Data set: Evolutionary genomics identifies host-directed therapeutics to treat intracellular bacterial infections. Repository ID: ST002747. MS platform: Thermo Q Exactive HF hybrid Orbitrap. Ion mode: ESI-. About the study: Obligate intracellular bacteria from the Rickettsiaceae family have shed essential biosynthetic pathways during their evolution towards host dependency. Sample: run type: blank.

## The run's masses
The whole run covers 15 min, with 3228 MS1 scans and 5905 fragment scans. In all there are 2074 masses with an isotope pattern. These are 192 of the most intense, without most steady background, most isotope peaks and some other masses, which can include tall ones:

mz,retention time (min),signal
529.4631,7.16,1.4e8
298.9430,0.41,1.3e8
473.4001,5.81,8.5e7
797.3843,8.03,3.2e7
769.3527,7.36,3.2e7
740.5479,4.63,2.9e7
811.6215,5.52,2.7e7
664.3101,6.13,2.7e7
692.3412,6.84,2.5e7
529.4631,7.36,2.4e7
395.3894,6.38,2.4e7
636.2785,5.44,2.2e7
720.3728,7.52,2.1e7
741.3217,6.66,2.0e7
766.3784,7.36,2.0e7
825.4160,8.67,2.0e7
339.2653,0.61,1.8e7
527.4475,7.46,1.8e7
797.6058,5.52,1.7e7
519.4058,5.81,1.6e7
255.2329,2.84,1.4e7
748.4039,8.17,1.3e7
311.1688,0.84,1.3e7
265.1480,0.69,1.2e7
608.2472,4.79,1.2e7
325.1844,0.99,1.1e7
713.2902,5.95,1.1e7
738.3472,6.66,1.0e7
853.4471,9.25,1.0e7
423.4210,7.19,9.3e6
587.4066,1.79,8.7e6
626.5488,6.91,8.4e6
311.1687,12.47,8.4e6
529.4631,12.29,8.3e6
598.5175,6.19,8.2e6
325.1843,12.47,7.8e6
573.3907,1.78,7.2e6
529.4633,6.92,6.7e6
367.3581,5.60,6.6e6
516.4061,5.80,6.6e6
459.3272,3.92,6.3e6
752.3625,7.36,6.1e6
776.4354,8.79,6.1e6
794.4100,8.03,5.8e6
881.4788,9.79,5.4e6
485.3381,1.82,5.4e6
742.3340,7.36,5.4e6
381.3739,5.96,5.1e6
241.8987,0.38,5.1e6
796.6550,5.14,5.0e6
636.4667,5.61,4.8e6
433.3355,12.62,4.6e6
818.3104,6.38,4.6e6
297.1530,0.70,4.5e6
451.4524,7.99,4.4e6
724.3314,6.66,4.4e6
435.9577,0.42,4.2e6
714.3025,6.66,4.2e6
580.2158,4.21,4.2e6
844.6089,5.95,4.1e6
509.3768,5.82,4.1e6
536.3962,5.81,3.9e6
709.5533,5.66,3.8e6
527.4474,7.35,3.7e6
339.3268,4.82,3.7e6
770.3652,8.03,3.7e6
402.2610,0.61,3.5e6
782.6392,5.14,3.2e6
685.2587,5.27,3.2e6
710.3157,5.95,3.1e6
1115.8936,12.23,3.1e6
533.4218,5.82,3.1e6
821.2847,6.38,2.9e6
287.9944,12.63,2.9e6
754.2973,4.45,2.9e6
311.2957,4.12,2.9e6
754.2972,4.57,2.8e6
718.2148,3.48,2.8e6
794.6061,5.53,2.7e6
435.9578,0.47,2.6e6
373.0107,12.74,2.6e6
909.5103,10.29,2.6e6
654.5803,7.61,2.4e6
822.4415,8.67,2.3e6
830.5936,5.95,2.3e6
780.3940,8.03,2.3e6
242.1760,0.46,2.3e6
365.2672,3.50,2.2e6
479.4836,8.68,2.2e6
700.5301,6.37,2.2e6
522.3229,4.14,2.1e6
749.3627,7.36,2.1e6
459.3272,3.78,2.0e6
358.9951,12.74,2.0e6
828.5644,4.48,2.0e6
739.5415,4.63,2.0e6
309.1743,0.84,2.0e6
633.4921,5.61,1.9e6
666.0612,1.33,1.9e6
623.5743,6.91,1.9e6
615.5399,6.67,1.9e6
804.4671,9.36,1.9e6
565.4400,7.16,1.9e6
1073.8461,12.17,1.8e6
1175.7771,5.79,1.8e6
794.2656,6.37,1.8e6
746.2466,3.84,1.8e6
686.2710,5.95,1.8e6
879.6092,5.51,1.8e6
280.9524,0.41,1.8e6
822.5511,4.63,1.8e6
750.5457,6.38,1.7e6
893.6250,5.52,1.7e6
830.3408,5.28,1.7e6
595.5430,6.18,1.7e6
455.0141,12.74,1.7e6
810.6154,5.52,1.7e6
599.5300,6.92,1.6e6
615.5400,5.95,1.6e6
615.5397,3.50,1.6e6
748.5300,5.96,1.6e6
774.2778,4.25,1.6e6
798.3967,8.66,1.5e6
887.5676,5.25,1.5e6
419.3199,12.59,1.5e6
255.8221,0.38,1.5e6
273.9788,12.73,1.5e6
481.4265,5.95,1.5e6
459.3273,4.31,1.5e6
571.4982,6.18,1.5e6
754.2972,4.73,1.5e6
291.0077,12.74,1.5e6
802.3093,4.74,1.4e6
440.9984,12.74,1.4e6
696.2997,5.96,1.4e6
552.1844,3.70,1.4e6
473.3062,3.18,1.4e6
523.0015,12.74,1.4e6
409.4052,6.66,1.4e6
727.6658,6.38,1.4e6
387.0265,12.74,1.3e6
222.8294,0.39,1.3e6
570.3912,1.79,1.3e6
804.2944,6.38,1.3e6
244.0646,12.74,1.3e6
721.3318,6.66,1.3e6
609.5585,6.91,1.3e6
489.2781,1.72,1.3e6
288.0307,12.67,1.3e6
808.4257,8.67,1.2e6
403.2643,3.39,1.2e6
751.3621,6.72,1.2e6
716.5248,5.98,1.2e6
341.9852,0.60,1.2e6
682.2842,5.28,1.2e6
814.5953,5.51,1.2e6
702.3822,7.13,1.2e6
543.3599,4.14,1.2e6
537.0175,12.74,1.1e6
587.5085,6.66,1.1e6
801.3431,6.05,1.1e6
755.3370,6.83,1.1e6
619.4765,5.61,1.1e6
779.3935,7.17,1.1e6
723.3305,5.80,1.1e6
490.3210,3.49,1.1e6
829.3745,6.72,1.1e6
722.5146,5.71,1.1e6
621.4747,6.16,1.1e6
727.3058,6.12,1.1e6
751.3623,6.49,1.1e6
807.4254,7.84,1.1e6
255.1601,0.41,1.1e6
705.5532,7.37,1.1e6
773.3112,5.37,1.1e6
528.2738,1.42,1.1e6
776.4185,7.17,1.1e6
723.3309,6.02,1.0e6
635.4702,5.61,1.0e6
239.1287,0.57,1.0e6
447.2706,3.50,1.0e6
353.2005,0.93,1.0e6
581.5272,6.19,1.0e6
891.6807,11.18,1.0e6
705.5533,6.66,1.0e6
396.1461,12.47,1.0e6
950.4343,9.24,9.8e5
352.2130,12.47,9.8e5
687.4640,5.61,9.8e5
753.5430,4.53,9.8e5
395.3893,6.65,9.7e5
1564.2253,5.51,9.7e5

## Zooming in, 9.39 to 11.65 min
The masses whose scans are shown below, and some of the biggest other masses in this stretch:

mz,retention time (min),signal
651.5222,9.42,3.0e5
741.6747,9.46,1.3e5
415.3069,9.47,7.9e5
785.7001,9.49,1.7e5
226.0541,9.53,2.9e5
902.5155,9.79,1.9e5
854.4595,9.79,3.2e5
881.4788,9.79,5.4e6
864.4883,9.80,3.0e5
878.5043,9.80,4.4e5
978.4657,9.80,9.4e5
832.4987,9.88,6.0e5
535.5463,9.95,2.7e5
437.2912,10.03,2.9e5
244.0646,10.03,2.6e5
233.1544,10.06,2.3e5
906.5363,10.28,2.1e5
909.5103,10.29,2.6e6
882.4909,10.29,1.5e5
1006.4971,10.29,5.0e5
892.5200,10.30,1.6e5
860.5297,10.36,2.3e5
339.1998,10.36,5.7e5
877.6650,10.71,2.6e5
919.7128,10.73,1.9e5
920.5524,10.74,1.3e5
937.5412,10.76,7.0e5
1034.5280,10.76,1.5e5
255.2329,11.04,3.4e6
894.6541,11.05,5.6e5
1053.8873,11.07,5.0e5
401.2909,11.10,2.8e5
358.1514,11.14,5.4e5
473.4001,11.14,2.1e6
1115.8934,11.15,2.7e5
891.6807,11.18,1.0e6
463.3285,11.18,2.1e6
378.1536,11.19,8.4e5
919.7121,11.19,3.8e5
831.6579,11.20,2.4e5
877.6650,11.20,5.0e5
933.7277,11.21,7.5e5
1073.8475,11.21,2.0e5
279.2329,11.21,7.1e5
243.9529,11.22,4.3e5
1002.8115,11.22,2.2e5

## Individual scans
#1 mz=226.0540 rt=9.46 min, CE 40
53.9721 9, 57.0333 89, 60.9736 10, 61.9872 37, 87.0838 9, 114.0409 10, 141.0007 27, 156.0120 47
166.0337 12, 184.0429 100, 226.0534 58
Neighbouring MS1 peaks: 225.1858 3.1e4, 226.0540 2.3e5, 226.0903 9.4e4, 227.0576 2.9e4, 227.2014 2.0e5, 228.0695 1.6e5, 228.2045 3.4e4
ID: Tentative composition C10H12NO3S-. The call may need more than this one scan.
Peaks:
141.0007 = C6H5O2S- (loss of C4H7NO)
156.0120 = C6H6NO2S- (loss of C4H6O)
166.0337 = C8H8NOS- (loss of C2H4O2)
184.0429 = C8H10NO2S- (loss of C2H2O)
226.0534 = precursor

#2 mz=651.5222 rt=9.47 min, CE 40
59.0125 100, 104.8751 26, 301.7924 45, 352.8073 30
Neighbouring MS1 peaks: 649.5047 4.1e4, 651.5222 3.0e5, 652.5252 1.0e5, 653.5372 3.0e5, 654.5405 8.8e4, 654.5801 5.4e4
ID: Reads as inorganic or metal-containing ion.

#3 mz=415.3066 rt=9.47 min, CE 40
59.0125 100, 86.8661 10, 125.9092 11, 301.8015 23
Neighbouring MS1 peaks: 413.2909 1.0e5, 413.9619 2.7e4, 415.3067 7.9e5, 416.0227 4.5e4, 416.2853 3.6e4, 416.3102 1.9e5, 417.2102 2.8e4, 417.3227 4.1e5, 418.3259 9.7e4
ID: Tentative composition C23H43O6-.

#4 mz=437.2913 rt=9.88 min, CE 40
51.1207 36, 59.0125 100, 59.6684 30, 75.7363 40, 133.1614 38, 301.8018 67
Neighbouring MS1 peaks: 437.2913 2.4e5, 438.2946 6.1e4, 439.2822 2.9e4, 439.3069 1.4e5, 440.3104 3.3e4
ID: Tentative composition C25H41O6-. Much of the strong signal is not assigned to this ion.

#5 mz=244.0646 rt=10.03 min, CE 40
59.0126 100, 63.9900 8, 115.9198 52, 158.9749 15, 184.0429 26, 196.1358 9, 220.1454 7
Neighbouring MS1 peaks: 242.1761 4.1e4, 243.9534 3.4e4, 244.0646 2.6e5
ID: Likely iron adduct ion: FeC9H18NO3-.

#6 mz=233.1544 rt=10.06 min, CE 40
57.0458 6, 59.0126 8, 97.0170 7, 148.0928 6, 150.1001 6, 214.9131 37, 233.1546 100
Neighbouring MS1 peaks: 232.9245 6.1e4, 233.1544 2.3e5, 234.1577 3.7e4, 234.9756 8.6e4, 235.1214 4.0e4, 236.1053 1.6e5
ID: Tentative composition C15H21O2-. This ion alone may not settle the call.

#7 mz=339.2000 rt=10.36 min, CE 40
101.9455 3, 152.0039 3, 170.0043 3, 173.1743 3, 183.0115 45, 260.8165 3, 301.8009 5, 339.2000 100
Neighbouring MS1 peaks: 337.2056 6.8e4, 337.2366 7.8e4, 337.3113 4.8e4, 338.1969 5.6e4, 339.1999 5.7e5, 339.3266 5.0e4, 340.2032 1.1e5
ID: Tentative composition C19H31O3S-.
Chance of each structure for C19H32O3S [M-H]-:
4-tridecan-3-ylbenzenesulfonic acid, CCCCCCCCCCC(CC)c1ccc(S(=O)(=O)O)cc1: 15%
4-tridecylbenzenesulfonic acid, CCCCCCCCCCCCCc1ccc(S(=O)(=O)O)cc1: 6%
4-(5-methyldodecan-3-yl)benzenesulfonic acid, CCCCCCCC(C)CC(CC)c1ccc(S(=O)(=O)O)cc1: 3%
not listed: 76%
Peaks:
183.0115 = C8H7O3S-
339.2000 = precursor

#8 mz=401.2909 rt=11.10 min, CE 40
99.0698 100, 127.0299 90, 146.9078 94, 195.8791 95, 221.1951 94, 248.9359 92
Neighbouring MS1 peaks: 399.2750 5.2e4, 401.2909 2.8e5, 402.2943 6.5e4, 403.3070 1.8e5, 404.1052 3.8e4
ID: Tentative composition C22H41O6-. Much of the strong signal is not assigned to this ion.

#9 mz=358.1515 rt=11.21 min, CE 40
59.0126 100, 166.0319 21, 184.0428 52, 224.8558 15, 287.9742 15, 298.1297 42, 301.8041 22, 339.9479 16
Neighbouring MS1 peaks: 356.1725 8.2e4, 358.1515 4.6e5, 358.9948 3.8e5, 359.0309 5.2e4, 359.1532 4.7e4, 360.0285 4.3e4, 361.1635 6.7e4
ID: Tentative composition C16H24NO8-. Much of the strong signal is not assigned to this ion.

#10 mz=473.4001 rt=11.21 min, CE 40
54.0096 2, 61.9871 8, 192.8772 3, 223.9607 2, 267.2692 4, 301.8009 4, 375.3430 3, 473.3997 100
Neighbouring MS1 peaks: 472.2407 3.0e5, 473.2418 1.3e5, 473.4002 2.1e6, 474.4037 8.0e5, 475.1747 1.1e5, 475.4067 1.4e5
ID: Tentative composition C31H53O3-. This scan alone may not settle the call.

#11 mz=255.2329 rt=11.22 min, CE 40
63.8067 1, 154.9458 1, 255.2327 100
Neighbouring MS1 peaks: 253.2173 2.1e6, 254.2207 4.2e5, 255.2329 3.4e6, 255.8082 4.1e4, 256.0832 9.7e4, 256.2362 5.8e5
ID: Tentative composition C16H31O2-. This scan alone may not settle the call.

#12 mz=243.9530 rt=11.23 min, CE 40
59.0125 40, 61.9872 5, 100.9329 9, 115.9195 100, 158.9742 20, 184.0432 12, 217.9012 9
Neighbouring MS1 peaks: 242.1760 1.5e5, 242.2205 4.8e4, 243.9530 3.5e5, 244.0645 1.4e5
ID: Reads as inorganic or metal-containing ion.

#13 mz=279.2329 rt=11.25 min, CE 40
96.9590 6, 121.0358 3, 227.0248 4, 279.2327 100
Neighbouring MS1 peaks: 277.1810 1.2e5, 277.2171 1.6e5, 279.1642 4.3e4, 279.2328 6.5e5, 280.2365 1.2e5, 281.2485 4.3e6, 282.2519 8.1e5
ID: Tentative composition C18H31O2-.

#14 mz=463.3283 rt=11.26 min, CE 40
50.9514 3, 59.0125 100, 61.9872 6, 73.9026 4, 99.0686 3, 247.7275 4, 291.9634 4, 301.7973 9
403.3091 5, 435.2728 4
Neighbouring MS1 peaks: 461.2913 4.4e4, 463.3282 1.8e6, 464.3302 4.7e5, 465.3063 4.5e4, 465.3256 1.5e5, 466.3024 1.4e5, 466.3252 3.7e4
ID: Tentative composition C24H47O8-. This scan alone may not settle the call.

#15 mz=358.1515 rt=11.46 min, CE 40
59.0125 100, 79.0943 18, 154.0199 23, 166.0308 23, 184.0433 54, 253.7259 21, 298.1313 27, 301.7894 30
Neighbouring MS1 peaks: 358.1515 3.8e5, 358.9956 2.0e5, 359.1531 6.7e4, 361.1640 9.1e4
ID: Reads as metal adduct ion.

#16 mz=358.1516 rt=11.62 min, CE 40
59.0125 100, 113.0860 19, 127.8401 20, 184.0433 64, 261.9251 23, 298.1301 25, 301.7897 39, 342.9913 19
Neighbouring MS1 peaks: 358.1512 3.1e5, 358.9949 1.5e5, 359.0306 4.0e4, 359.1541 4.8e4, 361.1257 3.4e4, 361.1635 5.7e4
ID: Tentative composition C16H24NO8-. Much of the strong signal is not assigned to this ion.

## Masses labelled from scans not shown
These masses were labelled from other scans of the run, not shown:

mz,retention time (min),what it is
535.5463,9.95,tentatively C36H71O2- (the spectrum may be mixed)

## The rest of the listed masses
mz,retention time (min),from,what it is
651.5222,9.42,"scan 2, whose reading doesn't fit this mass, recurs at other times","unknown (perhaps background, or a peak's tail)"
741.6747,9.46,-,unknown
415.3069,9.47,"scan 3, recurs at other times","tentatively C23H43O6- (perhaps background, or a peak's tail)"
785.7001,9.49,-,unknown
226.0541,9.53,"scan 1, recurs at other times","tentatively C10H12NO3S- (perhaps background, or a peak's tail)"
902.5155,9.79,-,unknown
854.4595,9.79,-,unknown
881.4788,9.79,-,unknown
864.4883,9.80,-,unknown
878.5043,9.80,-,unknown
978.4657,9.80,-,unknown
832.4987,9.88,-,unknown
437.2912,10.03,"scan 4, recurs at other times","tentatively C25H41O6- (the spectrum may be mixed) (perhaps background, or a peak's tail)"
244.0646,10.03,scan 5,probably an iron adduct ion
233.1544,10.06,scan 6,tentatively C15H21O2-
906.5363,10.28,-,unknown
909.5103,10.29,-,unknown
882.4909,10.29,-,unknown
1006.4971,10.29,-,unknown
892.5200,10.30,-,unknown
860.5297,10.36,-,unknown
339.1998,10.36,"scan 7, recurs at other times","tentatively C19H31O3S- (perhaps background, or a peak's tail)"
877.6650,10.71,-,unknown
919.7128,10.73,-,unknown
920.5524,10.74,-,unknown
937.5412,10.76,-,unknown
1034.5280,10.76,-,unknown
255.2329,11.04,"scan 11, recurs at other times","tentatively C16H31O2- (perhaps background, or a peak's tail)"
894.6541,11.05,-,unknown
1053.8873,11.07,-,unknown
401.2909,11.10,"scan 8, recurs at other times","tentatively C22H41O6- (the spectrum may be mixed) (perhaps background, or a peak's tail)"
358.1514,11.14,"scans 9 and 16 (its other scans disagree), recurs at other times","tentatively C16H24NO8- (the spectrum may be mixed) (perhaps background, or a peak's tail)"
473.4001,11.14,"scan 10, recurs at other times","tentatively C31H53O3- (perhaps background, or a peak's tail)"
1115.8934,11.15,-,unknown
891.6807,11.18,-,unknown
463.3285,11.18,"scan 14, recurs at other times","tentatively C24H47O8- (perhaps background, or a peak's tail)"
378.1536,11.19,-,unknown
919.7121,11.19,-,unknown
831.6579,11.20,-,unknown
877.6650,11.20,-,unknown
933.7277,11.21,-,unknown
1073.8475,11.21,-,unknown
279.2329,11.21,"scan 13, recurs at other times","tentatively C18H31O2- (perhaps background, or a peak's tail)"
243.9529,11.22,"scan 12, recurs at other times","probably an inorganic or metal-containing ion (perhaps background, or a peak's tail)"
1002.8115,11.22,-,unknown